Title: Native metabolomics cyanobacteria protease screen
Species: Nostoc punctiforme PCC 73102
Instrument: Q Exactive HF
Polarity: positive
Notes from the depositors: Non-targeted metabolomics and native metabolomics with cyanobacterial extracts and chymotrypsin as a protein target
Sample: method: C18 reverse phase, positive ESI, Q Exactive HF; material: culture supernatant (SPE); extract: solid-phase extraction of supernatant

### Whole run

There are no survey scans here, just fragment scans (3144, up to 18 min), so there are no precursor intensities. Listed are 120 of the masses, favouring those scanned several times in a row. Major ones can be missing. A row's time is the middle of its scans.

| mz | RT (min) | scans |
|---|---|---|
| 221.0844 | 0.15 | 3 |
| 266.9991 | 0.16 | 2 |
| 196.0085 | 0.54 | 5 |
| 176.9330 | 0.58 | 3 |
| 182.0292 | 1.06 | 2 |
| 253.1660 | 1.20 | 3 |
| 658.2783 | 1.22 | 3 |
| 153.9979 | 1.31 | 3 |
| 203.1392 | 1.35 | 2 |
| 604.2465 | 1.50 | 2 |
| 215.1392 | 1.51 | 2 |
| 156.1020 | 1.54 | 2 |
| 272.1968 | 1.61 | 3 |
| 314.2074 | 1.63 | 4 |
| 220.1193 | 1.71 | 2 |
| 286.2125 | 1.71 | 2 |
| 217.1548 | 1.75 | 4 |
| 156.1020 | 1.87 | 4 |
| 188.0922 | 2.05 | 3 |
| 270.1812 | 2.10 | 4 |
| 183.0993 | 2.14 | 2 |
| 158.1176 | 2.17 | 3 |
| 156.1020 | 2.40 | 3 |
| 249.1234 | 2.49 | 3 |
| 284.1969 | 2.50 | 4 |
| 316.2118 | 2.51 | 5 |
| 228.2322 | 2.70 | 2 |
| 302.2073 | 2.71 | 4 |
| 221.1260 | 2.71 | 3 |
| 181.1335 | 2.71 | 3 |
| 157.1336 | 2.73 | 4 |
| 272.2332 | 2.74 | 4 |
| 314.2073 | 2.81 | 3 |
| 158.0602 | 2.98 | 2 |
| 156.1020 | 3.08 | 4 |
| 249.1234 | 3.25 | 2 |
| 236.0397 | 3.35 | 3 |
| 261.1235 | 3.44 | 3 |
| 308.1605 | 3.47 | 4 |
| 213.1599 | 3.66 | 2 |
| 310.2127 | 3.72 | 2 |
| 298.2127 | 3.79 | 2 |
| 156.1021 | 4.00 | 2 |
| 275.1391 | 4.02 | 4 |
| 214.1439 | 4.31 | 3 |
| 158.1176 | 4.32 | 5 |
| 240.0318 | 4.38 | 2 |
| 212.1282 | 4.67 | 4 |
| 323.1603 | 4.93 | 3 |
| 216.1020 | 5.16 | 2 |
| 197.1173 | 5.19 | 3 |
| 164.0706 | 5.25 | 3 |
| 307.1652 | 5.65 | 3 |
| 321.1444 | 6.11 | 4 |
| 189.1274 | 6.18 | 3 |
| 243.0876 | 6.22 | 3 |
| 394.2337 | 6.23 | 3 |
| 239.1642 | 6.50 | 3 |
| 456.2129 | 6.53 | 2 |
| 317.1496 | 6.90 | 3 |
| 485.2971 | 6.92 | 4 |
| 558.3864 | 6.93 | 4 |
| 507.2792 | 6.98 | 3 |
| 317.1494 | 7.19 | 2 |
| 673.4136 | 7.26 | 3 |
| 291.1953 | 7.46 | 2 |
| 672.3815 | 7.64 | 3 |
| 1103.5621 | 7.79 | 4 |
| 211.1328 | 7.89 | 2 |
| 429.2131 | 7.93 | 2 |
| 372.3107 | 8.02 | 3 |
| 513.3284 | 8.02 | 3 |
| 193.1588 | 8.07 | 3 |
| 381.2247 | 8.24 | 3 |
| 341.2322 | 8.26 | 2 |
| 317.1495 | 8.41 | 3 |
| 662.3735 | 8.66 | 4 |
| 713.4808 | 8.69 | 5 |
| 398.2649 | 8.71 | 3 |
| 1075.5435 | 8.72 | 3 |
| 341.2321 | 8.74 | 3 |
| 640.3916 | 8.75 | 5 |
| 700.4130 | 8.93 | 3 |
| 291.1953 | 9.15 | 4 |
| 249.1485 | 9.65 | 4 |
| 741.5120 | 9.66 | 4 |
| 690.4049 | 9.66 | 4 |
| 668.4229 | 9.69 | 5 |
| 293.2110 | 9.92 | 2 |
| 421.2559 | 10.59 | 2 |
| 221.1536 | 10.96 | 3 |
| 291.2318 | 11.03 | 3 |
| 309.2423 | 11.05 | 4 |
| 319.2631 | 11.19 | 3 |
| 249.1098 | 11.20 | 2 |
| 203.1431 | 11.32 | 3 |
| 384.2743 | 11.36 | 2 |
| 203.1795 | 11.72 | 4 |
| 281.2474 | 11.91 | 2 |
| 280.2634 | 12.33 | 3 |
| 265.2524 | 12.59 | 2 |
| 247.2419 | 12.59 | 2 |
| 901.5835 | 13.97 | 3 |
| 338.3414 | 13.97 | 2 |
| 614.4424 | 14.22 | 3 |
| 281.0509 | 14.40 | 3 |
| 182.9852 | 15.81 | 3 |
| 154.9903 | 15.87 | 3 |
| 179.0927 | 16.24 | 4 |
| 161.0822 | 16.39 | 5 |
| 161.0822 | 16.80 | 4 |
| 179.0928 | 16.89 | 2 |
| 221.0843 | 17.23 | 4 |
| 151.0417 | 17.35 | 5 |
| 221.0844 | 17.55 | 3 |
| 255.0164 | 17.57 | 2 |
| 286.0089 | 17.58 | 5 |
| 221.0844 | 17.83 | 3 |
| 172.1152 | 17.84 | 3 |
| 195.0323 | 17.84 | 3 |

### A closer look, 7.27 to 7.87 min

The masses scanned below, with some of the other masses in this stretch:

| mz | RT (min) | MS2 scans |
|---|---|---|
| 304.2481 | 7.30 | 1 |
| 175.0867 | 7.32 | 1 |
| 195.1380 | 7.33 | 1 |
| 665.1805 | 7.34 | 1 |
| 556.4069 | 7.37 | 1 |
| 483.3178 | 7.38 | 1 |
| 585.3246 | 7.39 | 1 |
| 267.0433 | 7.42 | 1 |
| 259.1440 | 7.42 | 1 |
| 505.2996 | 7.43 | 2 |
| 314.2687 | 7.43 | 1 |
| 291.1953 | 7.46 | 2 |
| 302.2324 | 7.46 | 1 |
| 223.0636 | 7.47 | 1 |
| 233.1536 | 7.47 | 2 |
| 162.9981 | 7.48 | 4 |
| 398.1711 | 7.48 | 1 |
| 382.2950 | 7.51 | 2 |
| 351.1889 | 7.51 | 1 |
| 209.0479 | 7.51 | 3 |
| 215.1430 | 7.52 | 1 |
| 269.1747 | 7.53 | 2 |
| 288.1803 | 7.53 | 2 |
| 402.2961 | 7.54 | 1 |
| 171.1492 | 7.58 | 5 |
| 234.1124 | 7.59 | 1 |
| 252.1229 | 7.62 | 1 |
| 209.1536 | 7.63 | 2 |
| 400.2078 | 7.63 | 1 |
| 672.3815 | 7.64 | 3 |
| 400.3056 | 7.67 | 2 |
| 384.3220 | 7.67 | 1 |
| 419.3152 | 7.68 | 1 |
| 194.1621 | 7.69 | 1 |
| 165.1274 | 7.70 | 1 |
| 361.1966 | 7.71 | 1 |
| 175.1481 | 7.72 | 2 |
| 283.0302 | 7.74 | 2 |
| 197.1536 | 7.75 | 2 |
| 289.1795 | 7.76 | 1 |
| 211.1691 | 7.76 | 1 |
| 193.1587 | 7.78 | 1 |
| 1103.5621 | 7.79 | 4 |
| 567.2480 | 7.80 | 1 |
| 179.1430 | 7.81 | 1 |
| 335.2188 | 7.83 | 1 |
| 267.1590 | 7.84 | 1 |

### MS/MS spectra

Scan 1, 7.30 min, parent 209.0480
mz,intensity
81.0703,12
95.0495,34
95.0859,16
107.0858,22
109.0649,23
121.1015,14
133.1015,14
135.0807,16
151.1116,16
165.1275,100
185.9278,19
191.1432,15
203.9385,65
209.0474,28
Likely inorganic or metal-containing ion. A better scan would help confirm this.

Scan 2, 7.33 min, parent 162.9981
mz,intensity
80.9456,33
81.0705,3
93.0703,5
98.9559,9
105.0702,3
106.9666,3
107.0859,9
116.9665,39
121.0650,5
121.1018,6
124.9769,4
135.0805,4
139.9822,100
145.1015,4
Likely inorganic or metal-containing ion. A better scan would help confirm this.

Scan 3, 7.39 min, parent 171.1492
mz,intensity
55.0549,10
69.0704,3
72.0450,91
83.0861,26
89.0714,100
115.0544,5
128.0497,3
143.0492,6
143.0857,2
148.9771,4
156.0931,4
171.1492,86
Ion C9H19N2O+, likely [M+H]+ of C9H18N2O; structure open.
Peaks: 55.0549 C4H7+; 72.0450 C3H6NO+ loss of C6H13N; 83.0861 C6H11+ loss of C3H8N2O; 89.0714 C3H9N2O+ loss of C6H10; 171.1492 C9H19N2O+ precursor
Ranked candidates for C9H18N2O [M+H]+: 3-Cyclohexyl-1,1-dimethylurea, CN(C)C(=O)NC1CCCCC1, p=0.28; none of these, p=0.72

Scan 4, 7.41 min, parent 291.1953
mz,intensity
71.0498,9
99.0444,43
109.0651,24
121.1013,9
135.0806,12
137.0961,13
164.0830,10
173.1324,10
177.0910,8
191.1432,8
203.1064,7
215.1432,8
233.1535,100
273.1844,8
Composition C18H27O3+; not identified further.
Peaks: 71.0498 C4H7O+; 99.0444 C5H7O2+; 109.0651 C7H9O+; 121.1013 C9H13+; 135.0806 C9H11O+; 137.0961 C9H13O+; 173.1324 C13H17+; 177.0910 C11H13O2+; 191.1432 C13H19O+; 203.1064 C13H15O2+ loss of C5H12O; 215.1432 C15H19O+ loss of C3H8O2; 233.1535 C15H21O2+ loss of C3H6O

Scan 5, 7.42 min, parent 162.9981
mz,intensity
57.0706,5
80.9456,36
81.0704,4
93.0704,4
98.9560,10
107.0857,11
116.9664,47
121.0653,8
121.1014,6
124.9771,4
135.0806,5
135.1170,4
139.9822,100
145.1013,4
Likely inorganic or metal-containing ion. A better scan would help confirm this.

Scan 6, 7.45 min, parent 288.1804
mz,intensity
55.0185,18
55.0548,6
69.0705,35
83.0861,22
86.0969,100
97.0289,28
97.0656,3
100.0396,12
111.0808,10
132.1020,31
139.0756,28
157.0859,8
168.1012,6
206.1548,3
Ion C14H26NO5+, likely [M+H]+ of C14H25NO5; structure open.
Peaks: 55.0185 C3H3O+; 55.0548 C4H7+; 69.0705 C5H9+; 83.0861 C6H11+; 86.0969 C5H12N+; 97.0289 C5H5O2+; 100.0396 C4H6NO2+; 111.0808 C7H11O+; 132.1020 C6H14NO2+; 139.0756 C8H11O2+; 157.0859 C8H13O3+

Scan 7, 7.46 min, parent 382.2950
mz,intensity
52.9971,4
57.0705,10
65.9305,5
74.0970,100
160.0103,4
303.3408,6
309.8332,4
Composition C22H40NO4+; not identified further.
Peaks: 57.0705 C4H9+; 74.0970 C4H12N+

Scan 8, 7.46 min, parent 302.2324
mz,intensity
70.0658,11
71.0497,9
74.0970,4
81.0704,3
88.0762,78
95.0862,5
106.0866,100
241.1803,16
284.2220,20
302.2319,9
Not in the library, but it fragments like Lauryl diethanolamide (CCCCCCCCCCCC(=O)N(CCO)CCO) offset by +13.9793 = +O -H2. Formula C16H31NO4, [M+H]+. Likely change: CH2 oxidized to a carbonyl. The formula is firmer than the structure.
Peaks: 70.0658 C4H8N+; 71.0497 C4H7O+; 81.0704 C6H9+; 88.0762 C4H10NO+; 95.0862 C7H11+; 106.0866 C4H12NO2+; 241.1803 C14H25O3+ loss of C2H7NO; 284.2220 C16H30NO3+ loss of H2O; 302.2319 C16H32NO4+ precursor

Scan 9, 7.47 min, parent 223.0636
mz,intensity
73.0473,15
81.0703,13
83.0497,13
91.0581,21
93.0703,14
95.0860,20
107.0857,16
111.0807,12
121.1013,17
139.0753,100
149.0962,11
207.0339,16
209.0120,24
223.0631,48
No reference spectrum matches. Formula: undetermined. By mass alone: 111.0807 C7H11O+, 107.0857 C8H11+, 95.0860 C7H11+, 93.0703 C7H9+, 83.0497 C5H7O+, 81.0703 C6H9+.

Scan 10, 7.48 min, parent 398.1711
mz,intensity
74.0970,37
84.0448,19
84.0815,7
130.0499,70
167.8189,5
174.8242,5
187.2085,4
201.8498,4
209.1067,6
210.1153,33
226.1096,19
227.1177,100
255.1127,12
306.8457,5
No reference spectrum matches. Formula: undetermined. By mass alone: 130.0499 C5H8NO3+, 84.0448 C4H6NO+, 74.0970 C4H12N+. Often a marker: 84.0448 (glutamate or glutamine fragment); isomers are possible.

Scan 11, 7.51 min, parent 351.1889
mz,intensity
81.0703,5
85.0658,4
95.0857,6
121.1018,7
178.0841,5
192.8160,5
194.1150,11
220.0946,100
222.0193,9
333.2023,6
Tentative composition C16H28N2NaO5+.
Peaks: 81.0703 C6H9+; 85.0658 C5H9O+; 95.0857 C7H11+; 121.1018 C9H13+; 178.0841 C8H13NNaO2+; 194.1150 C9H17NNaO2+; 220.0946 C10H15NNaO3+

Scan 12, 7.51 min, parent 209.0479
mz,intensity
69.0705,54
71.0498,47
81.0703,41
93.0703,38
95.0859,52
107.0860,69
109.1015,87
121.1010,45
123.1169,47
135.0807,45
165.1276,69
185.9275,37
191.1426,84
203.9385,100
Likely inorganic or metal-containing ion. A better scan would help confirm this.

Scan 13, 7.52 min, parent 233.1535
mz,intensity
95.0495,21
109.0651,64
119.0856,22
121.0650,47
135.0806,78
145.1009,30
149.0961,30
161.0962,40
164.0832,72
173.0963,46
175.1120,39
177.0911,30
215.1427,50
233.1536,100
Composition C15H21O2+; not identified further.
Peaks: 95.0495 C6H7O+; 109.0651 C7H9O+; 119.0856 C9H11+; 121.0650 C8H9O+; 135.0806 C9H11O+ loss of C6H10O; 145.1009 C11H13+ loss of C4H8O2; 149.0961 C10H13O+ loss of C5H8O; 161.0962 C11H13O+ loss of C4H8O; 164.0832 C10H12O2+•; 173.0963 C12H13O+ loss of C3H8O; 175.1120 C12H15O+ loss of C3H6O; 177.0911 C11H13O2+ loss of C4H8; 215.1427 C15H19O+ loss of H2O; 233.1536 C15H21O2+ precursor

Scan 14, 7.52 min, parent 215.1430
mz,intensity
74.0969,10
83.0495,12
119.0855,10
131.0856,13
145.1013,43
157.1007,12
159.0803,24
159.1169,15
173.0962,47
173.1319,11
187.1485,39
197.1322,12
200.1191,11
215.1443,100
Composition C15H19O+; not identified further.
Peaks: 83.0495 C5H7O+; 119.0855 C9H11+ loss of C6H8O; 131.0856 C10H11+ loss of C5H8O; 145.1013 C11H13+ loss of C4H6O; 157.1007 C12H13+ loss of C3H6O; 159.0803 C11H11O+ loss of C4H8; 159.1169 C12H15+ loss of C3H4O; 173.0962 C12H13O+ loss of C3H6; 173.1319 C13H17+ loss of C2H2O; 187.1485 C14H19+ loss of CO; 197.1322 C15H17+ loss of H2O; 200.1191 C14H16O+•; 215.1443 C15H19O+ precursor

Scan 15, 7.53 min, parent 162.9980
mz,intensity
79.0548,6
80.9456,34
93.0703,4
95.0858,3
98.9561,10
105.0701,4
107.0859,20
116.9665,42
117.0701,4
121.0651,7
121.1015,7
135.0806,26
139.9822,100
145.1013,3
Likely inorganic or metal-containing ion.

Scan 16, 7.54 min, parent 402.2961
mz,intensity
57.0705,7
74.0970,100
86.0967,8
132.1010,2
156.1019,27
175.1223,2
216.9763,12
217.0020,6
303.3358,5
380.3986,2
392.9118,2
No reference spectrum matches. Tentative formulas, best first: C20H40N3O5+, score 0.17. By mass alone: 156.1019 C8H14NO2+, 86.0967 C5H12N+, 74.0970 C4H12N+, 57.0705 C4H9+.

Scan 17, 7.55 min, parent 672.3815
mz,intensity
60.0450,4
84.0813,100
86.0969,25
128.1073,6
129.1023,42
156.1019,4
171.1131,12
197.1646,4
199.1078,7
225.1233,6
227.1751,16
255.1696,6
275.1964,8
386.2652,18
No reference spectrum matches. Tentative formulas, best first: C31H54N5O11+, score 0.18. By mass alone: 171.1131 C8H15N2O2+, 129.1023 C6H13N2O+, 128.1073 C7H14NO+, 86.0969 C5H12N+, 84.0813 C5H10N+. Often a marker: 86.0969 (leucine or isoleucine immonium), 84.0813 (lysine or pipecolate immonium); isomers are possible.

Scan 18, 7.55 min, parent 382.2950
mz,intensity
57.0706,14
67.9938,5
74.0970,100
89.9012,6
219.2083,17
Tentative composition C22H40NO4+.
Peaks: 57.0706 C4H9+

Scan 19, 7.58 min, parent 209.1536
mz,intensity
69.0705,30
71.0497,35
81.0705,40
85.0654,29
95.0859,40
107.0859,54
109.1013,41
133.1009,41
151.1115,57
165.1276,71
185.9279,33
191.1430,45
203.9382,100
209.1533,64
Composition C13H21O2+; not identified further.
Peaks: 69.0705 C5H9+; 71.0497 C4H7O+; 81.0705 C6H9+; 85.0654 C5H9O+; 95.0859 C7H11+; 107.0859 C8H11+; 109.1013 C8H13+; 133.1009 C10H13+ loss of C3H8O2; 151.1115 C10H15O+ loss of C3H6O; 165.1276 C11H17O+ loss of C2H4O; 191.1430 C13H19O+ loss of H2O; 209.1533 C13H21O2+ precursor
Ranked candidates for C13H20O2 [M+H]+: CC(=O)C=CC12OC1(C)CCCC2(C)C, p=0.12; hydroxy-beta-ionone, CC(=O)C=CC1=C(C)CC(O)CC1(C)C, p=0.06; none of these, p=0.82

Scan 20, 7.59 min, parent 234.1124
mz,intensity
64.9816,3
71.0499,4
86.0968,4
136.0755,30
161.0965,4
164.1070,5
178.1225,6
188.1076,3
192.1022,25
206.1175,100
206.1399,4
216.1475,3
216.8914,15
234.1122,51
Composition C13H16NO3+; not identified further.
Peaks: 71.0499 C4H7O+; 86.0968 C5H12N+; 136.0755 C8H10NO+ loss of C5H6O2; 164.1070 C10H14NO+ loss of C3H2O2; 178.1225 C11H16NO+ loss of C2O2; 192.1022 C11H14NO2+ loss of C2H2O; 206.1175 C12H16NO2+ loss of CO; 234.1122 C13H16NO3+ precursor

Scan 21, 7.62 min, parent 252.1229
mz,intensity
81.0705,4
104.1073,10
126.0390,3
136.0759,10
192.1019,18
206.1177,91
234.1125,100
Ion C13H18NO4+, likely [M+H]+ of C13H17NO4; structure open.
Peaks: 81.0705 C6H9+; 104.1073 C5H14NO+; 136.0759 C8H10NO+; 192.1019 C11H14NO2+ loss of C2H4O2; 206.1177 C12H16NO2+ loss of CH2O2; 234.1125 C13H16NO3+ loss of H2O

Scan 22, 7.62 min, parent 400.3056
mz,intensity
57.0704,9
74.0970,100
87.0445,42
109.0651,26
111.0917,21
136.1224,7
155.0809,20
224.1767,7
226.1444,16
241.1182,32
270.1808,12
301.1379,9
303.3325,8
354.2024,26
Tentative composition C22H42NO5+.
Peaks: 57.0704 C4H9+; 74.0970 C4H12N+; 87.0445 C4H7O2+; 109.0651 C7H9O+; 226.1444 C12H20NO3+

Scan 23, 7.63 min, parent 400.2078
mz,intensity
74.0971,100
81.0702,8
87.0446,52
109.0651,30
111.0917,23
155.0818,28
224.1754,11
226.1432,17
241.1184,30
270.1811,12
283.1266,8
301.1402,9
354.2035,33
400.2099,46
Ion C18H30N3O7+; neutral C18H29N3O7, RDBE 6; structure open.
Peaks: 74.0971 C4H12N+; 81.0702 C6H9+; 87.0446 C4H7O2+; 109.0651 C7H9O+; 111.0917 C6H11N2+; 155.0818 C7H11N2O2+; 224.1754 C12H22N3O+; 241.1184 C11H17N2O4+; 270.1811 C13H24N3O3+; 301.1402 C13H21N2O6+ loss of C5H9NO; 354.2035 C17H28N3O5+ loss of CH2O2; 400.2099 C18H30N3O7+ precursor

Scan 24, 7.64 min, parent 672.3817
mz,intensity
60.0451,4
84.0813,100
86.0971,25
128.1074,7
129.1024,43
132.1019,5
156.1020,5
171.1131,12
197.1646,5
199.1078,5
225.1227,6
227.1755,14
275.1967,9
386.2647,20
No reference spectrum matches. Tentative formulas, best first: C31H54N5O11+, score 0.19. By mass alone: 171.1131 C8H15N2O2+, 132.1019 C6H14NO2+, 129.1024 C6H13N2O+, 128.1074 C7H14NO+, 86.0971 C5H12N+, 84.0813 C5H10N+. Often a marker: 86.0971 (leucine or isoleucine immonium), 84.0813 (lysine or pipecolate immonium); isomers are possible.

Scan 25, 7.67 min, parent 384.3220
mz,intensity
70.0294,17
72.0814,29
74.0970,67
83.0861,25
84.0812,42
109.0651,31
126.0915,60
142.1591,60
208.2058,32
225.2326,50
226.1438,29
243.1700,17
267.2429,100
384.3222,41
Ion C21H42N3O3+, likely [M+H]+ of C21H41N3O3; structure open.
Peaks: 70.0294 C3H4NO+; 72.0814 C4H10N+; 74.0970 C4H12N+; 83.0861 C6H11+; 84.0812 C5H10N+; 109.0651 C7H9O+; 126.0915 C7H12NO+; 142.1591 C9H20N+; 208.2058 C14H26N+; 225.2326 C14H29N2+; 226.1438 C12H20NO3+; 243.1700 C12H23N2O3+; 267.2429 C16H31N2O+; 384.3222 C21H42N3O3+ precursor

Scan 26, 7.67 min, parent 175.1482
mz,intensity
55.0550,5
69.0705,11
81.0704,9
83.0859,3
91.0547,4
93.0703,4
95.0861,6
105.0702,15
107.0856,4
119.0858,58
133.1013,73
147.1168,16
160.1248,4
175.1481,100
Composition C13H19+; not identified further.
Peaks: 55.0550 C4H7+; 69.0705 C5H9+; 81.0704 C6H9+ loss of C7H10; 83.0859 C6H11+ loss of C7H8; 91.0547 C7H7+ loss of C6H12; 93.0703 C7H9+ loss of C6H10; 95.0861 C7H11+ loss of C6H8; 105.0702 C8H9+ loss of C5H10; 107.0856 C8H11+ loss of C5H8; 119.0858 C9H11+ loss of C4H8; 133.1013 C10H13+ loss of C3H6; 147.1168 C11H15+ loss of C2H4; 175.1481 C13H19+ precursor
Ranked candidates for C13H20O [M+H-H2O]+: 2,5,5-trimethyl-1,3,6,7-tetrahydronaphthalen-2-ol, CC1(O)CC=C2C(=CCCC2(C)C)C1, p=0.12; CC1=CC2=CC(O)CC(C)(C)C2CC1 (in silico), p=0.03; none of these, p=0.85

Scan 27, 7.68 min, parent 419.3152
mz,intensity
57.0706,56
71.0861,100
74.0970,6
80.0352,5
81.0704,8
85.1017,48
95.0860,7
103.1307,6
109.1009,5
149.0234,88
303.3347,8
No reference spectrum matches. Formula: undetermined. By mass alone: 149.0234 C8H5O3+, 95.0860 C7H11+, 85.1017 C6H13+, 81.0704 C6H9+, 74.0970 C4H12N+, 71.0861 C5H11+. Often a marker: 149.0234 (phthalate); isomers are possible.

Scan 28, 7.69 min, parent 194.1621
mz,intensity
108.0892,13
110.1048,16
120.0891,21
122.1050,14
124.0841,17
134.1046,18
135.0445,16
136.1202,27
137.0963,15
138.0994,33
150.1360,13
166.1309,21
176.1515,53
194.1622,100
Composition C13H21O+; not identified further. The selected precursor is its M+1 isotope peak.

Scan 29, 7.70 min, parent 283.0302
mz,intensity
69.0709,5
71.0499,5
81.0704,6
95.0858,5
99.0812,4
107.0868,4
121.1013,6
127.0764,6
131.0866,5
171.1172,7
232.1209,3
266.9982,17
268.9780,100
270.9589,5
Likely inorganic or metal-containing ion. A better scan would help confirm this.

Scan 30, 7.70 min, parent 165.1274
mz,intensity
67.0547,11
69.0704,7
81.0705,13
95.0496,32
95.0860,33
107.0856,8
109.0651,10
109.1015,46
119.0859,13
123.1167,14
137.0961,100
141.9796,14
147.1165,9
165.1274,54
Composition C11H17O+; not identified further.
Peaks: 67.0547 C5H7+ loss of C6H10O; 69.0704 C5H9+ loss of C6H8O; 81.0705 C6H9+ loss of C5H8O; 95.0496 C6H7O+ loss of C5H10; 95.0860 C7H11+ loss of C4H6O; 107.0856 C8H11+ loss of C3H6O; 109.0651 C7H9O+ loss of C4H8; 109.1015 C8H13+ loss of C3H4O; 119.0859 C9H11+ loss of C2H6O; 123.1167 C9H15+ loss of C2H2O; 137.0961 C9H13O+ loss of C2H4; 147.1165 C11H15+ loss of H2O; 165.1274 C11H17O+ precursor

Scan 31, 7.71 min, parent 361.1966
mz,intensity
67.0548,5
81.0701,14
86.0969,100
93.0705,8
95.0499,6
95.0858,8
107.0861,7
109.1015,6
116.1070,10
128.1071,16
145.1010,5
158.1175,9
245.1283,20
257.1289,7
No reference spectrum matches. Tentative formulas, best first: C16H29N2O7+, score 0.36. By mass alone: 158.1175 C8H16NO2+, 128.1071 C7H14NO+, 116.1070 C6H14NO+, 109.1015 C8H13+, 107.0861 C8H11+, 95.0858 C7H11+, 93.0705 C7H9+, 86.0969 C5H12N+, 81.0701 C6H9+, 67.0548 C5H7+. Often a marker: 86.0969 (leucine or isoleucine immonium); isomers are possible.

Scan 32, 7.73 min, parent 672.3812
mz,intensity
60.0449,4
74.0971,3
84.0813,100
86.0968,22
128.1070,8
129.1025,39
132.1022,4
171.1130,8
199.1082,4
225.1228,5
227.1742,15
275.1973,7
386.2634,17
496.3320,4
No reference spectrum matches. Tentative formulas, best first: C31H54N5O11+, score 0.11. By mass alone: 171.1130 C8H15N2O2+, 129.1025 C6H13N2O+, 128.1070 C7H14NO+, 86.0968 C5H12N+, 84.0813 C5H10N+. Often a marker: 86.0968 (leucine or isoleucine immonium), 84.0813 (lysine or pipecolate immonium); isomers are possible.

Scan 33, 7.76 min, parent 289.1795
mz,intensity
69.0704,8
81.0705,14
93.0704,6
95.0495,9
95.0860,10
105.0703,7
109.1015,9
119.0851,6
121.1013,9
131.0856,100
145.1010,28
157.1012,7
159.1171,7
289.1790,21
Composition C18H25O3+; not identified further.
Peaks: 69.0704 C5H9+; 81.0705 C6H9+; 93.0704 C7H9+; 95.0495 C6H7O+; 95.0860 C7H11+; 105.0703 C8H9+; 109.1015 C8H13+; 119.0851 C9H11+; 121.1013 C9H13+; 131.0856 C10H11+; 145.1010 C11H13+; 157.1012 C12H13+; 159.1171 C12H15+; 289.1790 C18H25O3+ precursor

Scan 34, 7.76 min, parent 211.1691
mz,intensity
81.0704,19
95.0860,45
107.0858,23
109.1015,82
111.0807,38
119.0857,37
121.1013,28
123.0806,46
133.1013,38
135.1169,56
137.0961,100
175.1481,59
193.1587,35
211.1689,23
Composition C13H23O2+; not identified further.
Peaks: 81.0704 C6H9+; 95.0860 C7H11+; 107.0858 C8H11+; 109.1015 C8H13+; 111.0807 C7H11O+; 121.1013 C9H13+ loss of C4H10O2; 123.0806 C8H11O+ loss of C5H12O; 133.1013 C10H13+; 135.1169 C10H15+ loss of C3H8O2; 137.0961 C9H13O+ loss of C4H10O; 175.1481 C13H19+ loss of 2 H2O; 193.1587 C13H21O+ loss of H2O; 211.1689 C13H23O2+ precursor

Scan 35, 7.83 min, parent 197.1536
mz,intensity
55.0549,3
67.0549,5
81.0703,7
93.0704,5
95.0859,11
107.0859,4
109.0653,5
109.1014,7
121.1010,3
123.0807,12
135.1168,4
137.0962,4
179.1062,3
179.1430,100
Ion C12H21O2+, likely [M+H]+ of C12H20O2; structure open.
Peaks: 67.0549 C5H7+; 81.0703 C6H9+; 93.0704 C7H9+; 95.0859 C7H11+; 109.0653 C7H9O+ loss of C5H12O; 109.1014 C8H13+ loss of C4H8O2; 123.0807 C8H11O+ loss of C4H10O; 135.1168 C10H15+ loss of C2H6O2; 179.1430 C12H19O+ loss of H2O

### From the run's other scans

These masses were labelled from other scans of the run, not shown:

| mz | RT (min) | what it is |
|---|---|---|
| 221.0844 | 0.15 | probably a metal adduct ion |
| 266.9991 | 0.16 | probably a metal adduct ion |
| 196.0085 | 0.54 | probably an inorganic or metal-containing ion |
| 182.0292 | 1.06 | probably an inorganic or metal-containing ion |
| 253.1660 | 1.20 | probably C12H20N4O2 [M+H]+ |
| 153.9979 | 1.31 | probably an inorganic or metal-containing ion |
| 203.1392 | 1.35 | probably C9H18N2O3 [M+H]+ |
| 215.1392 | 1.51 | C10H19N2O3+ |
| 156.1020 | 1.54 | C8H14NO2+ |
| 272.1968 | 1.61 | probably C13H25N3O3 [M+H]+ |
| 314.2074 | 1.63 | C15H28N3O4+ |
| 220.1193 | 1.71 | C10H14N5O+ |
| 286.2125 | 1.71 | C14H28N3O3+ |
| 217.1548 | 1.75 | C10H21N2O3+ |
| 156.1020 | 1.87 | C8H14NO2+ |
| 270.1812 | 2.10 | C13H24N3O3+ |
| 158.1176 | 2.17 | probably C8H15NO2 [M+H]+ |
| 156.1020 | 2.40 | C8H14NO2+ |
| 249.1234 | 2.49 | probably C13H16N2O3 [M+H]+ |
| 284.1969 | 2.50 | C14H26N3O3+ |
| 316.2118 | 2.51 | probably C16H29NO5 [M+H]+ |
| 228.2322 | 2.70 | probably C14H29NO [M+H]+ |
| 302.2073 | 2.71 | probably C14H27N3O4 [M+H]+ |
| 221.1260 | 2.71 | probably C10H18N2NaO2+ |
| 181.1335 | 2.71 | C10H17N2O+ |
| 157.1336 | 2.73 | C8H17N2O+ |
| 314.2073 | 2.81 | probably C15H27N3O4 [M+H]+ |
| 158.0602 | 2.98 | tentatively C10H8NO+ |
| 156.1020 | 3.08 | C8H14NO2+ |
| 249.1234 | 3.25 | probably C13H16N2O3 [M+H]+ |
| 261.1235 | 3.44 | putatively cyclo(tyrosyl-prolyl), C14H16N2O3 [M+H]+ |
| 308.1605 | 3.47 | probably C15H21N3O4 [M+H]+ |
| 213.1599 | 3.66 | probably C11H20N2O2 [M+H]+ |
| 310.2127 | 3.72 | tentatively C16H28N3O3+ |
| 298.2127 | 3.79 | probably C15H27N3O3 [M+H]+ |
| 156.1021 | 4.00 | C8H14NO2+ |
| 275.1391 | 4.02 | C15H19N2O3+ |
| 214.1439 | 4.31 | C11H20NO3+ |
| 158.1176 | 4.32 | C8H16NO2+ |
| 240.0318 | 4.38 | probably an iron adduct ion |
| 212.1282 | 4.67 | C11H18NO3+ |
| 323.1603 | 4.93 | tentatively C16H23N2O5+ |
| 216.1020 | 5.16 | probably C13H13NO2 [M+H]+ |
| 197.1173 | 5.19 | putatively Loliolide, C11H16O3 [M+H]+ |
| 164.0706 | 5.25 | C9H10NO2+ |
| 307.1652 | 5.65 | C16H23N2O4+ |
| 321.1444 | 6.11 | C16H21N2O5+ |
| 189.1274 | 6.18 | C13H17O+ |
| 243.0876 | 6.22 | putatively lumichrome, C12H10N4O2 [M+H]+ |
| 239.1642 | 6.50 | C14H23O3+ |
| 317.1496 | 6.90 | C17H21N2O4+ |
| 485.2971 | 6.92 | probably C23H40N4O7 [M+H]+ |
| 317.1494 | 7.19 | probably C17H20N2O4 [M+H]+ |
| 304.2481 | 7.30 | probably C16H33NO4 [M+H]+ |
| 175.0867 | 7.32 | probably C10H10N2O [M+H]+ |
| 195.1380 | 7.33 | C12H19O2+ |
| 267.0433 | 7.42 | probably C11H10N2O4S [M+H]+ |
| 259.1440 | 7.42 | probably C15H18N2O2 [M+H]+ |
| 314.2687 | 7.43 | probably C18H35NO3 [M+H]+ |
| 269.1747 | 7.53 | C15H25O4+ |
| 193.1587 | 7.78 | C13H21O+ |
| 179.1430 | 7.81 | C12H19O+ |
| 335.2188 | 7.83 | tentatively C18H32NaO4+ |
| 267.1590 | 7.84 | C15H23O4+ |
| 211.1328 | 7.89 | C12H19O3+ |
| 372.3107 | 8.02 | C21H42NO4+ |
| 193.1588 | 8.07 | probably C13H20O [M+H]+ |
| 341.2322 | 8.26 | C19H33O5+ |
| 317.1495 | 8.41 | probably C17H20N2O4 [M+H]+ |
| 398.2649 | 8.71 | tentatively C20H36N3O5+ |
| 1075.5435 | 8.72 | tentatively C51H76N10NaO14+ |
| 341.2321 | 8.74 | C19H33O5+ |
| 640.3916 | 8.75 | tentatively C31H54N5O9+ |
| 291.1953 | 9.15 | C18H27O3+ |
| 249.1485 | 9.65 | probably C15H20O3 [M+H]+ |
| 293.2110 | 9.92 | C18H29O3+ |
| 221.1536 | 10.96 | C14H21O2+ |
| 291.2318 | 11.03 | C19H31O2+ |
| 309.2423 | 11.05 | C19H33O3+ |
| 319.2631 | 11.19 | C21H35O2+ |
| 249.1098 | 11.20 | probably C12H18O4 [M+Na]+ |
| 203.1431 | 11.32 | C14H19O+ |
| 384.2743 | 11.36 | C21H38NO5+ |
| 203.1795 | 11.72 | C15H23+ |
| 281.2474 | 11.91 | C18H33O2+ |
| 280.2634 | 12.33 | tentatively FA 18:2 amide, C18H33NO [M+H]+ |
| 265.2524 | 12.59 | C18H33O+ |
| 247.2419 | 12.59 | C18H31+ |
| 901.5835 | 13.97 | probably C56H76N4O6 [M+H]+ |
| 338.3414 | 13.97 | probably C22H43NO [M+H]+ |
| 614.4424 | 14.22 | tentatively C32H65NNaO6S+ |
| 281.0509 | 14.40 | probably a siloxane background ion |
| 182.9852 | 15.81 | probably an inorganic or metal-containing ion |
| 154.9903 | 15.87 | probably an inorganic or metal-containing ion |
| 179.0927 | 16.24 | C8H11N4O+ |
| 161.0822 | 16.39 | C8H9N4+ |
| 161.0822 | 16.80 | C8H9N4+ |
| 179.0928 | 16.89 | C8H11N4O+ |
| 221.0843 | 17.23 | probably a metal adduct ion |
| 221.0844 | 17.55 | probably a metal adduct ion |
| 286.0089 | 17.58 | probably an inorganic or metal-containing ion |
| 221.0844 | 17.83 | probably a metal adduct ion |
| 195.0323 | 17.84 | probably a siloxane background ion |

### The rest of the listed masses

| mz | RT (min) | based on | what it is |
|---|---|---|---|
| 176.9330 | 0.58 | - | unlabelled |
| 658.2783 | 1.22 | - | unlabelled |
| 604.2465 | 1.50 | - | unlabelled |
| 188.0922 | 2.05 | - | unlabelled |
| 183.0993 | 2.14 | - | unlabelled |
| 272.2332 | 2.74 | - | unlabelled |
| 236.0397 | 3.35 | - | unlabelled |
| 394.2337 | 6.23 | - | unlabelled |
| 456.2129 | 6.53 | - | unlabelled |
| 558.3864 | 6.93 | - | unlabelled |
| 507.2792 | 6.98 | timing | probably [M+Na]+ of the molecule that gives 485.2971 (C23H40N4O7) |
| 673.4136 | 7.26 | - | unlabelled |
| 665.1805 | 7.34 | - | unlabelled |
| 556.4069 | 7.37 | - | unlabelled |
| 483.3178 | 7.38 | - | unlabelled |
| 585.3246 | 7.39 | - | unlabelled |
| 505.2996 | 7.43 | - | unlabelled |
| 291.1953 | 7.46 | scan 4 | C18H27O3+ |
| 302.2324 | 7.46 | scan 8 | probably C16H31NO4 [M+H]+ |
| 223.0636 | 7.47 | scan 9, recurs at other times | unlabelled (perhaps background, or a peak's tail) |
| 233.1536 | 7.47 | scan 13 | C15H21O2+ |
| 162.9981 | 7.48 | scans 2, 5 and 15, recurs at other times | probably an inorganic or metal-containing ion (perhaps background, or a peak's tail) |
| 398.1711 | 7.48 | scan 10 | unlabelled |
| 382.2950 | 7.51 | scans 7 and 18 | C22H40NO4+ |
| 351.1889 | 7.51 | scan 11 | tentatively C16H28N2NaO5+ |
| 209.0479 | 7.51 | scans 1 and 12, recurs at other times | probably an inorganic or metal-containing ion (perhaps background, or a peak's tail) |
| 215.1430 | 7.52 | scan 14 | C15H19O+ |
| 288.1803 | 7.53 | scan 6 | probably C14H25NO5 [M+H]+ |
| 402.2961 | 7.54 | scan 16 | unlabelled |
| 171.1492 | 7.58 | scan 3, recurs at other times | probably C9H18N2O [M+H]+ (perhaps background, or a peak's tail) |
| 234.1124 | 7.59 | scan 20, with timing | probably [M+H-H2O]+ of the molecule that gives 252.1229 (C13H17NO4) |
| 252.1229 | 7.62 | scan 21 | probably C13H17NO4 [M+H]+ |
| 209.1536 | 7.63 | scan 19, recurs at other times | C13H21O2+ (perhaps background, or a peak's tail) |
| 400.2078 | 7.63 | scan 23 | C18H30N3O7+ |
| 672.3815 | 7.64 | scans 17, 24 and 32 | unlabelled |
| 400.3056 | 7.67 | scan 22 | tentatively C22H42NO5+ |
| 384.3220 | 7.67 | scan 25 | probably C21H41N3O3 [M+H]+ |
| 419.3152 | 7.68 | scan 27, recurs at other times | unlabelled (perhaps background, or a peak's tail) |
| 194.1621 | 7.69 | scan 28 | perhaps an isotope peak of C13H21O+ |
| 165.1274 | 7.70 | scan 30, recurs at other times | C11H17O+ (perhaps background, or a peak's tail) |
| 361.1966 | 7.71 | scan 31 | unlabelled |
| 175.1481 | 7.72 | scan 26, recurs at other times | C13H19+ (perhaps background, or a peak's tail) |
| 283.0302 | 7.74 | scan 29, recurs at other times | probably an inorganic or metal-containing ion (perhaps background, or a peak's tail) |
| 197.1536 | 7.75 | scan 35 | probably C12H20O2 [M+H]+ |
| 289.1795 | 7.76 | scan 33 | C18H25O3+ |
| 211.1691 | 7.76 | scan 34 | C13H23O2+ |
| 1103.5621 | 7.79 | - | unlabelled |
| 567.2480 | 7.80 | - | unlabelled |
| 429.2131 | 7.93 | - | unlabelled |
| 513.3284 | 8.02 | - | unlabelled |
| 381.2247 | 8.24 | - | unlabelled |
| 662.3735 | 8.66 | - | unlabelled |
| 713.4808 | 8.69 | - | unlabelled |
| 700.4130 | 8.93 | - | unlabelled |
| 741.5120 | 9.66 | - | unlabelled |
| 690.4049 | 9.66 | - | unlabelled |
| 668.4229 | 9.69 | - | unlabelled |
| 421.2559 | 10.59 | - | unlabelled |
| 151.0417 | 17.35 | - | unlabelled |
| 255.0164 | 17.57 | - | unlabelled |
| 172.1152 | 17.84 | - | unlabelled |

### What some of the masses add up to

- At 6.92 min, 2 masses probably come from one molecule, C23H40N4O7: 485.2971 [M+H]+ and 507.2792 [M+Na]+.
- At 7.62 min, 2 masses probably come from one molecule, C13H17NO4: 252.1229 [M+H]+ and 234.1124 [M+H-H2O]+.